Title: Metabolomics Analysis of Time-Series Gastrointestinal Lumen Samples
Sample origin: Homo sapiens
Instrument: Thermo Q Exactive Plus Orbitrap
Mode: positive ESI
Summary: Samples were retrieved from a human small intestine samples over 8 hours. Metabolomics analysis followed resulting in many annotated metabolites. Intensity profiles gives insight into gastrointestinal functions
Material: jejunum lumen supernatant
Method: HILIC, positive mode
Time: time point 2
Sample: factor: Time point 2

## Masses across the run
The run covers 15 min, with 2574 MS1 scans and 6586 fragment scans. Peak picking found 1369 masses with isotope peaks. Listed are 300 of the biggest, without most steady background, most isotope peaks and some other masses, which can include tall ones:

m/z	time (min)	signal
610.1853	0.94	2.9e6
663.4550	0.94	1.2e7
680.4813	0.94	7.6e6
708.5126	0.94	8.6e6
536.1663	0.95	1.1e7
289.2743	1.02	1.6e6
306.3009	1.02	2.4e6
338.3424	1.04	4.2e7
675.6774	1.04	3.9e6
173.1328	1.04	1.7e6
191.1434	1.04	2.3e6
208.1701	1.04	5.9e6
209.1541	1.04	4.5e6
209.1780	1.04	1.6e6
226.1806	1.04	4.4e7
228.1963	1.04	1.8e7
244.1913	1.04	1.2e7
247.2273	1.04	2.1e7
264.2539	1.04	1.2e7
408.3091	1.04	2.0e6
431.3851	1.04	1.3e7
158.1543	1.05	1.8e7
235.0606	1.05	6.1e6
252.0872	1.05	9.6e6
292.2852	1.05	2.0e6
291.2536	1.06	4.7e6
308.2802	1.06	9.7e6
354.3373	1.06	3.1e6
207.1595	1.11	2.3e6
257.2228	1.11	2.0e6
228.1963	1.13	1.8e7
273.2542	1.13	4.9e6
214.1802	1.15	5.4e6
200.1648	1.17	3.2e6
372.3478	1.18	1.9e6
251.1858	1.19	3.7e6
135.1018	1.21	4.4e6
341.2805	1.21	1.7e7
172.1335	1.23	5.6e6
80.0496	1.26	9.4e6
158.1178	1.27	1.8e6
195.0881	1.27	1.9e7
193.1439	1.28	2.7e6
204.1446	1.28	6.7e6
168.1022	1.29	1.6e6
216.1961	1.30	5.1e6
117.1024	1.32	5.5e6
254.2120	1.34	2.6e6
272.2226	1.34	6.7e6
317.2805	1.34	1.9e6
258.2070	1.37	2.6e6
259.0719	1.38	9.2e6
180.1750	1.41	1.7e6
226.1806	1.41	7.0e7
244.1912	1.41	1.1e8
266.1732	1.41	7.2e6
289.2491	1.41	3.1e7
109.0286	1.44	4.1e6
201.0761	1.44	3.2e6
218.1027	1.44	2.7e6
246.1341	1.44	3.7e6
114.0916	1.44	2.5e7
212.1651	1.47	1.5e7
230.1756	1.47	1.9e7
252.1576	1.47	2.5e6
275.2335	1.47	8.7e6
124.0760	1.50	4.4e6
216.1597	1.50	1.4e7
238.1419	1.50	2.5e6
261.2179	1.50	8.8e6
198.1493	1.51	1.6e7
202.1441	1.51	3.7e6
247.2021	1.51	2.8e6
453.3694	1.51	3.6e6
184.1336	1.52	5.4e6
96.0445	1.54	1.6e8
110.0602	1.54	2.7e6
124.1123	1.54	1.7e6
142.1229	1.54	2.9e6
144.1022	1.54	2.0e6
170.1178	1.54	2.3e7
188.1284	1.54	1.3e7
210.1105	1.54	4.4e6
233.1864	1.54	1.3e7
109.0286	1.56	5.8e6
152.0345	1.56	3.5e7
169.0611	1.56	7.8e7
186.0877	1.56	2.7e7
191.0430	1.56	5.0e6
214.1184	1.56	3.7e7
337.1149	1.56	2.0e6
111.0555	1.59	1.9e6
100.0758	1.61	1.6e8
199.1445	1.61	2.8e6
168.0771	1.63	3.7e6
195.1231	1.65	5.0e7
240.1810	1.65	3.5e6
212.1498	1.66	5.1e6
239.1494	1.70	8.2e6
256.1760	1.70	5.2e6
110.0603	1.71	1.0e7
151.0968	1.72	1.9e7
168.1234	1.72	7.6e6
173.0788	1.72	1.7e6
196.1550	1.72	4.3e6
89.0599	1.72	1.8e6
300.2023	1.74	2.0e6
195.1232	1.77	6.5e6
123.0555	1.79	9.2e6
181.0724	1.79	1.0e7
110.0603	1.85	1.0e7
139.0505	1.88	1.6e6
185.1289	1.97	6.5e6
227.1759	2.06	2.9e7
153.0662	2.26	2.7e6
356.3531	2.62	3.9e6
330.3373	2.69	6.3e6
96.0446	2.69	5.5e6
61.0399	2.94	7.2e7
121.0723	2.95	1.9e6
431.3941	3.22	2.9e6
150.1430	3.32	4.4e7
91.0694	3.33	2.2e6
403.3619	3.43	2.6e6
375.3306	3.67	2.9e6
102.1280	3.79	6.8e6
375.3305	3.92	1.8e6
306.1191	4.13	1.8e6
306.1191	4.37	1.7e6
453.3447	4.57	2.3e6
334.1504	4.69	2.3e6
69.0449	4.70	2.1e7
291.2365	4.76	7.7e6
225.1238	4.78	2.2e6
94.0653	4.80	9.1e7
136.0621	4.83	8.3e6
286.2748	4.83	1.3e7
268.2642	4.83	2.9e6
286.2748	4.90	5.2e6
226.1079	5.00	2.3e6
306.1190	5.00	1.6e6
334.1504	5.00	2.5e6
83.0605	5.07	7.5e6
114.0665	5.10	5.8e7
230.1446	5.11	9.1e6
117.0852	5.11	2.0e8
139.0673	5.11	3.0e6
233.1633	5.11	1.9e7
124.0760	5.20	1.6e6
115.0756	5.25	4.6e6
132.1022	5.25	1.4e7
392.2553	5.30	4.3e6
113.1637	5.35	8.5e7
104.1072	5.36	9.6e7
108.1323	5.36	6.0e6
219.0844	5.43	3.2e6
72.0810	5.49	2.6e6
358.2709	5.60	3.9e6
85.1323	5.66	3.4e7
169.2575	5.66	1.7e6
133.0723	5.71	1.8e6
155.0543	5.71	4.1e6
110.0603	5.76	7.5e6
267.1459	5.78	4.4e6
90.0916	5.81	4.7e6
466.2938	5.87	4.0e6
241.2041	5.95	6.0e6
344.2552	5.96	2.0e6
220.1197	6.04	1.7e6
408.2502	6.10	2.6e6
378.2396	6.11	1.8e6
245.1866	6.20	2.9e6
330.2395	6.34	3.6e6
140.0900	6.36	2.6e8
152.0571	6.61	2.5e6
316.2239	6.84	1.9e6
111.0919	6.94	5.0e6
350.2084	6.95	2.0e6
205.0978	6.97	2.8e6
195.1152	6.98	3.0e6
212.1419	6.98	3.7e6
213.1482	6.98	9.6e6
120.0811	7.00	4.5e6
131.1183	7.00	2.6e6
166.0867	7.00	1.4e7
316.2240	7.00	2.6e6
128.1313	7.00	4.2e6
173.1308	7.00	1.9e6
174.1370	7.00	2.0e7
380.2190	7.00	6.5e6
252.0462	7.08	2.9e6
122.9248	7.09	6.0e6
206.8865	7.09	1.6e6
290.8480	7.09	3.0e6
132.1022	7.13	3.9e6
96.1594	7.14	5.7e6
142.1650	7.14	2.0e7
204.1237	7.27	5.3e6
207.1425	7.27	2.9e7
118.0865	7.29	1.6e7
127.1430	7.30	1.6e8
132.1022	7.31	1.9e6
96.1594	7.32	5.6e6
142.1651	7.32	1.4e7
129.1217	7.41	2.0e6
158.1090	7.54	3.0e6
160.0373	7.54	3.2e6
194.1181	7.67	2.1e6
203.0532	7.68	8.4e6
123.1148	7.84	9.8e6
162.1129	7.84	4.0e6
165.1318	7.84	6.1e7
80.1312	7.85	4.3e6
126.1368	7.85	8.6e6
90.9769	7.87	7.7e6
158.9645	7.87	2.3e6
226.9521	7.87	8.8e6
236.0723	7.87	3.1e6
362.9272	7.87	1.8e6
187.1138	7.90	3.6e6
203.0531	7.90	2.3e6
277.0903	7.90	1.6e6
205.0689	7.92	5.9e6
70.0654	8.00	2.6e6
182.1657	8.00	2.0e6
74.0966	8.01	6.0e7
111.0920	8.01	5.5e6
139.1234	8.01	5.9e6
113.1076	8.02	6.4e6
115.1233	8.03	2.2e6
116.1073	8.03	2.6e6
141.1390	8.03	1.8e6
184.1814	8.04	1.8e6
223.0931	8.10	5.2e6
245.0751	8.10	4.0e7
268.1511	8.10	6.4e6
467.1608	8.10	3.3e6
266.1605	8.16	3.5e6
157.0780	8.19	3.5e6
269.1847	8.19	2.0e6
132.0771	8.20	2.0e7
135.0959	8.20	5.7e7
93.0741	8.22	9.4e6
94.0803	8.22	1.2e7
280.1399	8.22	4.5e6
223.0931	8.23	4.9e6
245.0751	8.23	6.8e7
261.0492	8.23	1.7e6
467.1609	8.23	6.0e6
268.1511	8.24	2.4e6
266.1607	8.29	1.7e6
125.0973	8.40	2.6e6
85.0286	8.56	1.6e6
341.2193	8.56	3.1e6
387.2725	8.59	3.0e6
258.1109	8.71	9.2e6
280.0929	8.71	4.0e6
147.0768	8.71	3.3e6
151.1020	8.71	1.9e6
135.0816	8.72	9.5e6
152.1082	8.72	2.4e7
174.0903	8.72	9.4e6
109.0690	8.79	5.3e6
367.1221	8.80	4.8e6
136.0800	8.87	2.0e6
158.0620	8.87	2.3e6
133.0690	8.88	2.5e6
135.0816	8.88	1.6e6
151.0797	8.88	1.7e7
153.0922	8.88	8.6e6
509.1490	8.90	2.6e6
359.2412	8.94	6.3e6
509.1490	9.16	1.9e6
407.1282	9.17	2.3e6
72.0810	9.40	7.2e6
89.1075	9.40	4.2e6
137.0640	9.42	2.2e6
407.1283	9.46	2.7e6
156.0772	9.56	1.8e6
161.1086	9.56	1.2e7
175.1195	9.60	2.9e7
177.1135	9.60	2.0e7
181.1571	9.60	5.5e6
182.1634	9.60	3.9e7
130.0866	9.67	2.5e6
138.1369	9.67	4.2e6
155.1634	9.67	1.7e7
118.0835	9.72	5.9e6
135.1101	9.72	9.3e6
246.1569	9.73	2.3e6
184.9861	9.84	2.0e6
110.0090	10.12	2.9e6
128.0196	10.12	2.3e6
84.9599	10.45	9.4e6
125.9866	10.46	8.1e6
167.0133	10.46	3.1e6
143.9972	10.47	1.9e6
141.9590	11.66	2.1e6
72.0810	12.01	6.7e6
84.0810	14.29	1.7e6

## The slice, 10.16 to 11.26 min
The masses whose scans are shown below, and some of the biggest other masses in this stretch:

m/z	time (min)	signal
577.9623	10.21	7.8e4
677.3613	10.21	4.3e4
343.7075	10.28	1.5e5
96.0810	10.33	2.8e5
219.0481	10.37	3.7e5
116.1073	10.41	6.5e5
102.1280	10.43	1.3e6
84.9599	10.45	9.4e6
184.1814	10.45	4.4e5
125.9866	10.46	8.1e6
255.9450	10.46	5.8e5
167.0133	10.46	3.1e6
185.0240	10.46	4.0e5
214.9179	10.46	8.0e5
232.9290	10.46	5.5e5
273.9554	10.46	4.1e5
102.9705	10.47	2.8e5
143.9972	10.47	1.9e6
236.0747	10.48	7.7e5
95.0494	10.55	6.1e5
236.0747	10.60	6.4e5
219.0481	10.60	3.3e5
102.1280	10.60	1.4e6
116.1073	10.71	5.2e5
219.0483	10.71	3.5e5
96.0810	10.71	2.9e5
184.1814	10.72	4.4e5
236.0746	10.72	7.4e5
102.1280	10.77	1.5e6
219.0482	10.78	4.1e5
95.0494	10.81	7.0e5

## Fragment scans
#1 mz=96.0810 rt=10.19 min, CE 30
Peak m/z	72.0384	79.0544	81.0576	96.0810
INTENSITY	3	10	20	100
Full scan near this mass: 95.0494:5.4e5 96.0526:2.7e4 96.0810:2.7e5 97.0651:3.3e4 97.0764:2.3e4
C6H10N+; most likely C6H9N as [M+H]+. No structure assigned. Estimated probability 0.78.
Assigned peaks:
m/z 96.0810 C6H10N+ (precursor)
m/z 79.0544 C6H7+
Candidates for C6H9N [M+H]+, with the chance of each:
2,5-Dimethyl-1H-pyrrole, Cc1ccc(C)[nH]1: 0.41
none of these: 0.59

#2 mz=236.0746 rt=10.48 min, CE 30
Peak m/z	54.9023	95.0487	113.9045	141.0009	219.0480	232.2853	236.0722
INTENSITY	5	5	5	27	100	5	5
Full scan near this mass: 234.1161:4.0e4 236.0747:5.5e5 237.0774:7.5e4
[M+NH4]+ of C12H10O2S: Diphenylsulfone, O=S(=O)(c1ccccc1)c1ccccc1. Estimated probability 0.95.
Assigned peaks:
m/z 236.0722 C12H14NO2S+ (precursor)
m/z 219.0480 C12H11O2S+
m/z 141.0009 C6H5O2S+ from *S(=O)(=O)c1ccccc1
m/z 95.0487 C6H7O+
Candidates for C12H10O2S [M+NH4]+, with the chance of each:
Diphenylsulfone, O=S(=O)(c1ccccc1)c1ccccc1: 0.95
none of these: 0.05

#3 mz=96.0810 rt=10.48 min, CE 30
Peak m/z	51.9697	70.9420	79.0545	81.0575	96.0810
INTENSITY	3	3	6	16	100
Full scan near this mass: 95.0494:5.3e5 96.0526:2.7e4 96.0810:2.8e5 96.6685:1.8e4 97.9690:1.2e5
C6H10N+; most likely C6H9N as [M+H]+. No structure assigned. Estimated probability 0.92.
Assigned peaks:
m/z 96.0810 C6H10N+ (precursor)
m/z 79.0545 C6H7+
Candidates for C6H9N [M+H]+, with the chance of each:
2,5-Dimethyl-1H-pyrrole, Cc1ccc(C)[nH]1: 0.47
2,4-dimethyl-1H-pyrrole, Cc1c[nH]c(C)c1: 0.08
2,3-dimethyl-1H-pyrrole, Cc1cc[nH]c1C: 0.03
none of these: 0.42

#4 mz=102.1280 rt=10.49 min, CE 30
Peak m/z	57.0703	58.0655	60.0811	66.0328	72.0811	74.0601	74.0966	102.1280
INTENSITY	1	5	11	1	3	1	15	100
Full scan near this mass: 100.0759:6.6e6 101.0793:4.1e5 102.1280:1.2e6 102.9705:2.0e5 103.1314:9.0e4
Composition C6H16N+; not identified further. Estimated probability 1.00.
Assigned peaks:
m/z 102.1280 C6H16N+ (precursor)
m/z 74.0966 C4H12N+
m/z 72.0811 C4H10N+
m/z 60.0811 C3H10N+
m/z 58.0655 C3H8N+
m/z 57.0703 C4H9+

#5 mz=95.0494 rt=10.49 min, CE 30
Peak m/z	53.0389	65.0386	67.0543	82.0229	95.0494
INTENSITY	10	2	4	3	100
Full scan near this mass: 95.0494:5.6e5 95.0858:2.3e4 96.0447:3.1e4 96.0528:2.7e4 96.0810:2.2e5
Composition C6H7O+; not identified further. Estimated probability 0.99.
Assigned peaks:
m/z 95.0494 C6H7O+ (precursor)
m/z 67.0543 C5H7+
m/z 65.0386 C5H5+
m/z 53.0389 C4H5+
Candidates for C6H6O [M+H]+, with the chance of each:
hexa-2,3,5-trienal, C=CC=C=CC=O: 0.14
2-ethynylbut-3-enal, C#CC(C=C)C=O: 0.08
none of these: 0.78

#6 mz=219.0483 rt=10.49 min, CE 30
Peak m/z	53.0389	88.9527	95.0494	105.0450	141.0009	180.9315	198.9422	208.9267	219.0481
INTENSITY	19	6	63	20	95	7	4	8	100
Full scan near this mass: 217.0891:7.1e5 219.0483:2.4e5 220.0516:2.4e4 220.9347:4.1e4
C12H11O2S+; most likely C12H10O2S as [M+H]+. No structure assigned. Estimated probability 1.00. Class: Benzene and substituted derivatives.
Assigned peaks:
m/z 219.0481 C12H11O2S+ (precursor)
m/z 141.0009 C6H5O2S+
m/z 95.0494 C6H7O+
m/z 53.0389 C4H5+
Candidates for C12H10O2S [M+H]+, with the chance of each:
Diphenylsulfone, O=S(=O)(c1ccccc1)c1ccccc1: 0.47
none of these: 0.53

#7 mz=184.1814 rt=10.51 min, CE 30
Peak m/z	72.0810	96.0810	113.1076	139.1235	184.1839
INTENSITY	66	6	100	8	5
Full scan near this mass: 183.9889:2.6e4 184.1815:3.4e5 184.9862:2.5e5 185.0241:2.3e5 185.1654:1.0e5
Composition C10H22N3+; not identified further. Estimated probability 1.00.
Assigned peaks:
m/z 139.1235 C8H15N2+
m/z 113.1076 C6H13N2+
m/z 96.0810 C6H10N+
m/z 72.0810 C4H10N+

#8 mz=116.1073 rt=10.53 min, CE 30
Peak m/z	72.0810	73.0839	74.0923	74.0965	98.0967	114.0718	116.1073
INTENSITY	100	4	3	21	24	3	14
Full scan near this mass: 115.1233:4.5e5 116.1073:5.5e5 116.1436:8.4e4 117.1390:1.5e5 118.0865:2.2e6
Composition C6H14NO+; not identified further. Estimated probability 1.00.
Assigned peaks:
m/z 116.1073 C6H14NO+ (precursor)
m/z 98.0967 C6H12N+
m/z 74.0965 C4H12N+
m/z 72.0810 C4H10N+

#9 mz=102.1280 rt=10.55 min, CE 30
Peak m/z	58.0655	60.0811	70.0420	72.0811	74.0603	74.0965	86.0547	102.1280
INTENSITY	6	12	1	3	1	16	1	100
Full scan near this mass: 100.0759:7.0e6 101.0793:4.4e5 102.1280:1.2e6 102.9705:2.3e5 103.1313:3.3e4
Composition C6H16N+; not identified further. Estimated probability 1.00. Class: Organonitrogen compounds.
Assigned peaks:
m/z 102.1280 C6H16N+ (precursor)
m/z 74.0965 C4H12N+
m/z 72.0811 C4H10N+
m/z 60.0811 C3H10N+
m/z 58.0655 C3H8N+

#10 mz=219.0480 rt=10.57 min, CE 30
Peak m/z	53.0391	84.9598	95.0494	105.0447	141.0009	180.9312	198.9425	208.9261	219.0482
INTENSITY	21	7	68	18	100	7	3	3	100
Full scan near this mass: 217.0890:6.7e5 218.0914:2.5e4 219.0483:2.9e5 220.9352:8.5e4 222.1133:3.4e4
C12H11O2S+; most likely C12H10O2S as [M+H]+. No structure assigned. Estimated probability 1.00.
Assigned peaks:
m/z 219.0482 C12H11O2S+ (precursor)
m/z 141.0009 C6H5O2S+
m/z 95.0494 C6H7O+
m/z 53.0391 C4H5+
Candidates for C12H10O2S [M+H]+, with the chance of each:
Diphenylsulfone, O=S(=O)(c1ccccc1)c1ccccc1: 0.47
none of these: 0.53

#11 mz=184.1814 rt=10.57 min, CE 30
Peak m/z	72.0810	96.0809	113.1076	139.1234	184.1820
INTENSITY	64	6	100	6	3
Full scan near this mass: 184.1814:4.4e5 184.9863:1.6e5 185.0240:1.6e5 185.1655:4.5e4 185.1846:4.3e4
Composition C10H22N3+; not identified further. Estimated probability 1.00.
Assigned peaks:
m/z 184.1820 C10H22N3+ (precursor)
m/z 139.1234 C8H15N2+
m/z 113.1076 C6H13N2+
m/z 96.0809 C6H10N+
m/z 72.0810 C4H10N+

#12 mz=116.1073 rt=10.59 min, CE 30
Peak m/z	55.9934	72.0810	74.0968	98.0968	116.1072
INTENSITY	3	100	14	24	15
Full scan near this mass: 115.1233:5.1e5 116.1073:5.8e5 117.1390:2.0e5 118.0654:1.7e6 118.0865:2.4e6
Composition C6H14NO+; not identified further. Estimated probability 1.00.
Assigned peaks:
m/z 116.1072 C6H14NO+ (precursor)
m/z 98.0968 C6H12N+
m/z 74.0968 C4H12N+
m/z 72.0810 C4H10N+

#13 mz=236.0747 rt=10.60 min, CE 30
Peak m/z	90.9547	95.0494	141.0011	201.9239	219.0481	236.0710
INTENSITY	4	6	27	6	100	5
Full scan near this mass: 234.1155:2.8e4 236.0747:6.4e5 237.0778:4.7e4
[M+NH4]+ of C12H10O2S: Diphenylsulfone, O=S(=O)(c1ccccc1)c1ccccc1. Estimated probability 0.95. Class: Benzene and substituted derivatives.
Assigned peaks:
m/z 219.0481 C12H11O2S+
m/z 141.0011 C6H5O2S+ from *S(=O)(=O)c1ccccc1
m/z 95.0494 C6H7O+
Candidates for C12H10O2S [M+NH4]+, with the chance of each:
Diphenylsulfone, O=S(=O)(c1ccccc1)c1ccccc1: 0.95
none of these: 0.05

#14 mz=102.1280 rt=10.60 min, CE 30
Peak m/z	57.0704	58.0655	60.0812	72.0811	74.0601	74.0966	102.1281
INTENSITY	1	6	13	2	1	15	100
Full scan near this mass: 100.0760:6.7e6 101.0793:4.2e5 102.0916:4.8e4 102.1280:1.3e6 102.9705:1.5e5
Composition C6H16N+; not identified further. Estimated probability 1.00. Class: Organonitrogen compounds.
Assigned peaks:
m/z 102.1281 C6H16N+ (precursor)
m/z 74.0966 C4H12N+
m/z 72.0811 C4H10N+
m/z 60.0812 C3H10N+
m/z 58.0655 C3H8N+

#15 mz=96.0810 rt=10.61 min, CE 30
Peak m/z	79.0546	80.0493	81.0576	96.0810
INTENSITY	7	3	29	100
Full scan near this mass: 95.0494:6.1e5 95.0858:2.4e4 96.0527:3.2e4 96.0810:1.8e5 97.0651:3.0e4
C6H10N+; most likely C6H9N as [M+H]+. No structure assigned. Estimated probability 0.94.
Assigned peaks:
m/z 96.0810 C6H10N+ (precursor)
m/z 80.0493 C5H6N+
m/z 79.0546 C6H7+
Candidates for C6H9N [M+H]+, with the chance of each:
2,5-Dimethyl-1H-pyrrole, Cc1ccc(C)[nH]1: 0.47
2,4-dimethyl-1H-pyrrole, Cc1c[nH]c(C)c1: 0.06
2,3-dimethyl-1H-pyrrole, Cc1cc[nH]c1C: 0.05
3,4-dimethyl-1H-pyrrole, Cc1c[nH]cc1C: 0.03
none of these: 0.39

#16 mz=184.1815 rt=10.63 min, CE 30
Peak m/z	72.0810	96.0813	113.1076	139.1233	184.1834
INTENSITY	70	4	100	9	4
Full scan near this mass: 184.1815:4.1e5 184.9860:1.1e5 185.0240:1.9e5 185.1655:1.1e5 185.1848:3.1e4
Composition C10H22N3+; not identified further. Estimated probability 1.00.
Assigned peaks:
m/z 184.1834 C10H22N3+ (precursor)
m/z 139.1233 C8H15N2+
m/z 113.1076 C6H13N2+
m/z 72.0810 C4H10N+

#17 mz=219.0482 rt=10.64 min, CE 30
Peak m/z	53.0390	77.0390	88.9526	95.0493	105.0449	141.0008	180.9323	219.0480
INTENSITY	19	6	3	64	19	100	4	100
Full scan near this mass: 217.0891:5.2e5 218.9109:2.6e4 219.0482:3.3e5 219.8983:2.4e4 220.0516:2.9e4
C12H11O2S+; most likely C12H10O2S as [M+H]+. No structure assigned. Estimated probability 1.00. Class: Benzene and substituted derivatives.
Assigned peaks:
m/z 219.0480 C12H11O2S+ (precursor)
m/z 141.0008 C6H5O2S+
m/z 95.0493 C6H7O+
m/z 77.0390 C6H5+
m/z 53.0390 C4H5+
Candidates for C12H10O2S [M+H]+, with the chance of each:
Diphenylsulfone, O=S(=O)(c1ccccc1)c1ccccc1: 0.47
none of these: 0.53

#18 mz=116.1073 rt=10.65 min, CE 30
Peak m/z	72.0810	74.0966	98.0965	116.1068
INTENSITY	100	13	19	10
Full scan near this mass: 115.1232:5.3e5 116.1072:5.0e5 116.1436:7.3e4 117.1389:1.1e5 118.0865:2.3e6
Composition C6H14NO+; not identified further. Estimated probability 1.00.
Assigned peaks:
m/z 116.1068 C6H14NO+ (precursor)
m/z 98.0965 C6H12N+
m/z 74.0966 C4H12N+
m/z 72.0810 C4H10N+

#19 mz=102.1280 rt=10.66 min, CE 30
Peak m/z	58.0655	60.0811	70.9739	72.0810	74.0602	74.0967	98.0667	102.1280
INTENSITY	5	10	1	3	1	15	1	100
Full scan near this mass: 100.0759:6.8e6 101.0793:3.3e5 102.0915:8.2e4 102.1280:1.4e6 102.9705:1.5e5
Composition C6H16N+; not identified further. Estimated probability 1.00. Class: Organonitrogen compounds.
Assigned peaks:
m/z 102.1280 C6H16N+ (precursor)
m/z 74.0967 C4H12N+
m/z 72.0810 C4H10N+
m/z 60.0811 C3H10N+
m/z 58.0655 C3H8N+

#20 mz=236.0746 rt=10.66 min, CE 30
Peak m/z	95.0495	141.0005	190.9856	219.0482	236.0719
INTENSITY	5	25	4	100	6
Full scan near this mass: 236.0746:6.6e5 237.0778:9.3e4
[M+NH4]+ of C12H10O2S: Diphenylsulfone, O=S(=O)(c1ccccc1)c1ccccc1. Estimated probability 0.95. Class: Benzene and substituted derivatives.
Assigned peaks:
m/z 236.0719 C12H14NO2S+ (precursor)
m/z 219.0482 C12H11O2S+
m/z 141.0005 C6H5O2S+ from *S(=O)(=O)c1ccccc1
m/z 95.0495 C6H7O+
Candidates for C12H10O2S [M+NH4]+, with the chance of each:
Diphenylsulfone, O=S(=O)(c1ccccc1)c1ccccc1: 0.95
none of these: 0.05

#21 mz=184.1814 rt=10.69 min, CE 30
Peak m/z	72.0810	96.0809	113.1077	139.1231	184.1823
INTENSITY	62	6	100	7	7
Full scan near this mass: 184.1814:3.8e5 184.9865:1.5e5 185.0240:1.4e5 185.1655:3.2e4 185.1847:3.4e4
Composition C10H22N3+; not identified further. Estimated probability 1.00.
Assigned peaks:
m/z 184.1823 C10H22N3+ (precursor)
m/z 139.1231 C8H15N2+
m/z 113.1077 C6H13N2+
m/z 96.0809 C6H10N+
m/z 72.0810 C4H10N+

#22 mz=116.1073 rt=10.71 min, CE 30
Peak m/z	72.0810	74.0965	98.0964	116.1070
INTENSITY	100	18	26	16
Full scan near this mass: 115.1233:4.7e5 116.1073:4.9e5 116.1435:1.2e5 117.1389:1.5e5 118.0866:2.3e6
Composition C6H14NO+; not identified further. Estimated probability 1.00.
Assigned peaks:
m/z 116.1070 C6H14NO+ (precursor)
m/z 98.0964 C6H12N+
m/z 74.0965 C4H12N+
m/z 72.0810 C4H10N+

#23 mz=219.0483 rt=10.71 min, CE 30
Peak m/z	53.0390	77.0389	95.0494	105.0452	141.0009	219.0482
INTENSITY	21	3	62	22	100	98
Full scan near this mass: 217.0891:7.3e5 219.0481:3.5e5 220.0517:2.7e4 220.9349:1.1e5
C12H11O2S+; most likely C12H10O2S as [M+H]+. No structure assigned. Estimated probability 1.00. Class: Benzene and substituted derivatives.
Assigned peaks:
m/z 219.0482 C12H11O2S+ (precursor)
m/z 141.0009 C6H5O2S+
m/z 95.0494 C6H7O+
m/z 53.0390 C4H5+
Candidates for C12H10O2S [M+H]+, with the chance of each:
Diphenylsulfone, O=S(=O)(c1ccccc1)c1ccccc1: 0.47
none of these: 0.53

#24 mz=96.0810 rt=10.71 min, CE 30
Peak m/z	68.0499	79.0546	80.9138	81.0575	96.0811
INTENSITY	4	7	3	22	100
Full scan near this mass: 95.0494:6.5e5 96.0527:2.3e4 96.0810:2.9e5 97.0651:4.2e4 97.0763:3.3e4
C6H10N+; most likely C6H9N as [M+H]+. No structure assigned. Estimated probability 0.93.
Assigned peaks:
m/z 96.0811 C6H10N+ (precursor)
m/z 79.0546 C6H7+
m/z 68.0499 C4H6N+
Candidates for C6H9N [M+H]+, with the chance of each:
2,5-Dimethyl-1H-pyrrole, Cc1ccc(C)[nH]1: 0.47
2,4-dimethyl-1H-pyrrole, Cc1c[nH]c(C)c1: 0.06
2,3-dimethyl-1H-pyrrole, Cc1cc[nH]c1C: 0.05
3,4-dimethyl-1H-pyrrole, Cc1c[nH]cc1C: 0.03
none of these: 0.39

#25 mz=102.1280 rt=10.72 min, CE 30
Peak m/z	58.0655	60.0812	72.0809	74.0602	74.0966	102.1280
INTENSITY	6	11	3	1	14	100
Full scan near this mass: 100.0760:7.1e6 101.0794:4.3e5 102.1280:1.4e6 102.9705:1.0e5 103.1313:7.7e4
Composition C6H16N+; not identified further. Estimated probability 1.00. Class: Organonitrogen compounds.
Assigned peaks:
m/z 102.1280 C6H16N+ (precursor)
m/z 74.0966 C4H12N+
m/z 72.0809 C4H10N+
m/z 60.0812 C3H10N+
m/z 58.0655 C3H8N+

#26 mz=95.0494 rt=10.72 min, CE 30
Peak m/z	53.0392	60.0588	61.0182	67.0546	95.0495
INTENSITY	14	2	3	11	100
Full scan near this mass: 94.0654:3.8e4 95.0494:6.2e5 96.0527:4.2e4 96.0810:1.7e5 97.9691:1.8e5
Composition C6H7O+; not identified further. Estimated probability 0.99.
Assigned peaks:
m/z 95.0495 C6H7O+ (precursor)
m/z 67.0546 C5H7+
m/z 53.0392 C4H5+
Candidates, with the chance of each:
2-ethynylbut-3-enal, C#CC(C=C)C=O as [M+H]+: 0.26
2-propa-1,2-dienylcyclopropan-1-one, C=C=CC1CC1=O as [M+H]+: 0.09
5-Methylfurfuryl alcohol, Cc1ccc(CO)o1 as [M+H-H2O]+: 0.06
none of these: 0.59

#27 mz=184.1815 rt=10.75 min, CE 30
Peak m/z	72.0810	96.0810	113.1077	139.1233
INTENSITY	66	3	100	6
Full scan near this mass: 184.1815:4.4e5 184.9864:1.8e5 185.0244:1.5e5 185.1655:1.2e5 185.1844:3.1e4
Composition C10H22N3+; not identified further. Estimated probability 1.00.
Assigned peaks:
m/z 139.1233 C8H15N2+
m/z 113.1077 C6H13N2+
m/z 72.0810 C4H10N+

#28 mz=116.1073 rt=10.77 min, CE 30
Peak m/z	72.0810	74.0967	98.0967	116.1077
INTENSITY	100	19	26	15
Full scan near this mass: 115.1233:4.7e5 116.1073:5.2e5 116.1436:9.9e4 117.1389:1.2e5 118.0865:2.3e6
Composition C6H14NO+; not identified further. Estimated probability 1.00.
Assigned peaks:
m/z 116.1077 C6H14NO+ (precursor)
m/z 98.0967 C6H12N+
m/z 74.0967 C4H12N+
m/z 72.0810 C4H10N+

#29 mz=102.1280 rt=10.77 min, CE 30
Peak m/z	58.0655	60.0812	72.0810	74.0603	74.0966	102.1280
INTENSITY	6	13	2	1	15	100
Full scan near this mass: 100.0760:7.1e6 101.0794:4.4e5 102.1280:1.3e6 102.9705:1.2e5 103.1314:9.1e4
Composition C6H16N+; not identified further. Estimated probability 1.00. Class: Organonitrogen compounds.
Assigned peaks:
m/z 102.1280 C6H16N+ (precursor)
m/z 74.0966 C4H12N+
m/z 72.0810 C4H10N+
m/z 60.0812 C3H10N+
m/z 58.0655 C3H8N+

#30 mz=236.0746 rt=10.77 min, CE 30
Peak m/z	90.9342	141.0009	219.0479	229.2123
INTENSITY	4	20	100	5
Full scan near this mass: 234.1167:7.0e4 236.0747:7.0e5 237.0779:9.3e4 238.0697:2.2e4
Composition C12H14NO2S+; not identified further. Estimated probability 0.97.
Assigned peaks:
m/z 219.0479 C12H11O2S+
m/z 141.0009 C6H5O2S+

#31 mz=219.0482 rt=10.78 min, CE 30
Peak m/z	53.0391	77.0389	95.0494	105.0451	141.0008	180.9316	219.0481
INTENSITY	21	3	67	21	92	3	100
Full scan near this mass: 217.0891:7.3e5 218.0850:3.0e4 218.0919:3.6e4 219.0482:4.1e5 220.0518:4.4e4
C12H11O2S+; most likely C12H10O2S as [M+H]+. No structure assigned. Estimated probability 1.00. Class: Benzene and substituted derivatives.
Assigned peaks:
m/z 219.0481 C12H11O2S+ (precursor)
m/z 141.0008 C6H5O2S+
m/z 95.0494 C6H7O+
m/z 53.0391 C4H5+
Candidates for C12H10O2S [M+H]+, with the chance of each:
Diphenylsulfone, O=S(=O)(c1ccccc1)c1ccccc1: 0.47
none of these: 0.53

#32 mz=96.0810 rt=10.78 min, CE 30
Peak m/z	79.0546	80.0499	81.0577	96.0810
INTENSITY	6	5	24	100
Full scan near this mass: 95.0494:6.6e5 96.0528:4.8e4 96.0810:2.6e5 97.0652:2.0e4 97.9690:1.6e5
C6H10N+; most likely C6H9N as [M+H]+. No structure assigned. Estimated probability 0.94.
Assigned peaks:
m/z 96.0810 C6H10N+ (precursor)
m/z 80.0499 C5H6N+
m/z 79.0546 C6H7+
Candidates for C6H9N [M+H]+, with the chance of each:
2,5-Dimethyl-1H-pyrrole, Cc1ccc(C)[nH]1: 0.47
2,4-dimethyl-1H-pyrrole, Cc1c[nH]c(C)c1: 0.06
2,3-dimethyl-1H-pyrrole, Cc1cc[nH]c1C: 0.05
3,4-dimethyl-1H-pyrrole, Cc1c[nH]cc1C: 0.03
none of these: 0.39

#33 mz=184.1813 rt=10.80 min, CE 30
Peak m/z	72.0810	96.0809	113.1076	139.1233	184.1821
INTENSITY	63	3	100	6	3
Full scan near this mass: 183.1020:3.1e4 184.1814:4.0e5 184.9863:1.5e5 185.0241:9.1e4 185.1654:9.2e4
Composition C10H22N3+; not identified further. Estimated probability 1.00.
Assigned peaks:
m/z 184.1821 C10H22N3+ (precursor)
m/z 139.1233 C8H15N2+
m/z 113.1076 C6H13N2+
m/z 72.0810 C4H10N+

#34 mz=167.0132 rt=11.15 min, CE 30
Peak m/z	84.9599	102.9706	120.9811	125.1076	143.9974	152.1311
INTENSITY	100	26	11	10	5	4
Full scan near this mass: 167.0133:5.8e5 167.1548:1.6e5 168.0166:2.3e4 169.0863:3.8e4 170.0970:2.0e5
Reads as inorganic or metal-containing ion. Estimated probability 0.80.

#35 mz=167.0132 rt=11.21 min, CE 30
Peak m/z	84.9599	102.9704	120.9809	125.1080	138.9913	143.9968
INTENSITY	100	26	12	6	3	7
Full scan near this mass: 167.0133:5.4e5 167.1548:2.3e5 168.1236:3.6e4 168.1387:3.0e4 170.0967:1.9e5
Reads as inorganic or metal-containing ion. Estimated probability 0.80.

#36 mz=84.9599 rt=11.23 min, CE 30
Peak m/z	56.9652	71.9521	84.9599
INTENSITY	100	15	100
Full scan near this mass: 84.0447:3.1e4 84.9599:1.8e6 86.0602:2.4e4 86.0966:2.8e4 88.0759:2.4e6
Reads as inorganic or metal-containing ion. A better scan would help confirm this. Estimated probability 0.78.

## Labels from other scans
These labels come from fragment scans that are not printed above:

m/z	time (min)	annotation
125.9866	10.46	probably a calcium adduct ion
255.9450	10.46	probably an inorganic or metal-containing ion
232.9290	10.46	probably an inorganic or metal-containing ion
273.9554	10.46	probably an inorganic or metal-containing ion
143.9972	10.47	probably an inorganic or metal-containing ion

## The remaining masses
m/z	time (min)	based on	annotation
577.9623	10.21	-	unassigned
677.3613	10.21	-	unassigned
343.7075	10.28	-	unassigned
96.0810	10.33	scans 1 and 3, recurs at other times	probably C6H9N [M+H]+ (perhaps background, or a peak's tail)
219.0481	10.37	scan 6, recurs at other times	probably C12H10O2S [M+H]+ (perhaps background, or a peak's tail)
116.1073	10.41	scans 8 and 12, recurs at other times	C6H14NO+ (perhaps background, or a peak's tail)
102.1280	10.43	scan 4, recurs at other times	C6H16N+ (perhaps background, or a peak's tail)
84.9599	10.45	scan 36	probably an inorganic or metal-containing ion
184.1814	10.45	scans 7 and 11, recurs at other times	C10H22N3+ (perhaps background, or a peak's tail)
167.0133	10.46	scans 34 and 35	probably an inorganic or metal-containing ion
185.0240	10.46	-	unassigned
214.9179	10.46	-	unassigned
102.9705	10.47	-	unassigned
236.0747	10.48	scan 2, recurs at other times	Diphenylsulfone, C12H10O2S [M+NH4]+, usually a lab contaminant (perhaps background, or a peak's tail)
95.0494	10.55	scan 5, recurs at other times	C6H7O+ (perhaps background, or a peak's tail)
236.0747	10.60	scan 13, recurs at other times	Diphenylsulfone, C12H10O2S [M+NH4]+, usually a lab contaminant (perhaps background, or a peak's tail)
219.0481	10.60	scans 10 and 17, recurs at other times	probably C12H10O2S [M+H]+ (perhaps background, or a peak's tail)
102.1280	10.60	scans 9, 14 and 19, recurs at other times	C6H16N+ (perhaps background, or a peak's tail)
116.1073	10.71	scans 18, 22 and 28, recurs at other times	C6H14NO+ (perhaps background, or a peak's tail)
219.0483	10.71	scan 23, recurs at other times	probably C12H10O2S [M+H]+ (perhaps background, or a peak's tail)
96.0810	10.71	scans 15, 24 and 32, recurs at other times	probably C6H9N [M+H]+ (perhaps background, or a peak's tail)
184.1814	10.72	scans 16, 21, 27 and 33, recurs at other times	C10H22N3+ (perhaps background, or a peak's tail)
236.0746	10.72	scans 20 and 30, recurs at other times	Diphenylsulfone, C12H10O2S [M+NH4]+, usually a lab contaminant (perhaps background, or a peak's tail)
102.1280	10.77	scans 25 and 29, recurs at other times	C6H16N+ (perhaps background, or a peak's tail)
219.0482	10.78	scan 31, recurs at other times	probably C12H10O2S [M+H]+ (perhaps background, or a peak's tail)
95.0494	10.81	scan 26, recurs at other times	C6H7O+ (perhaps background, or a peak's tail)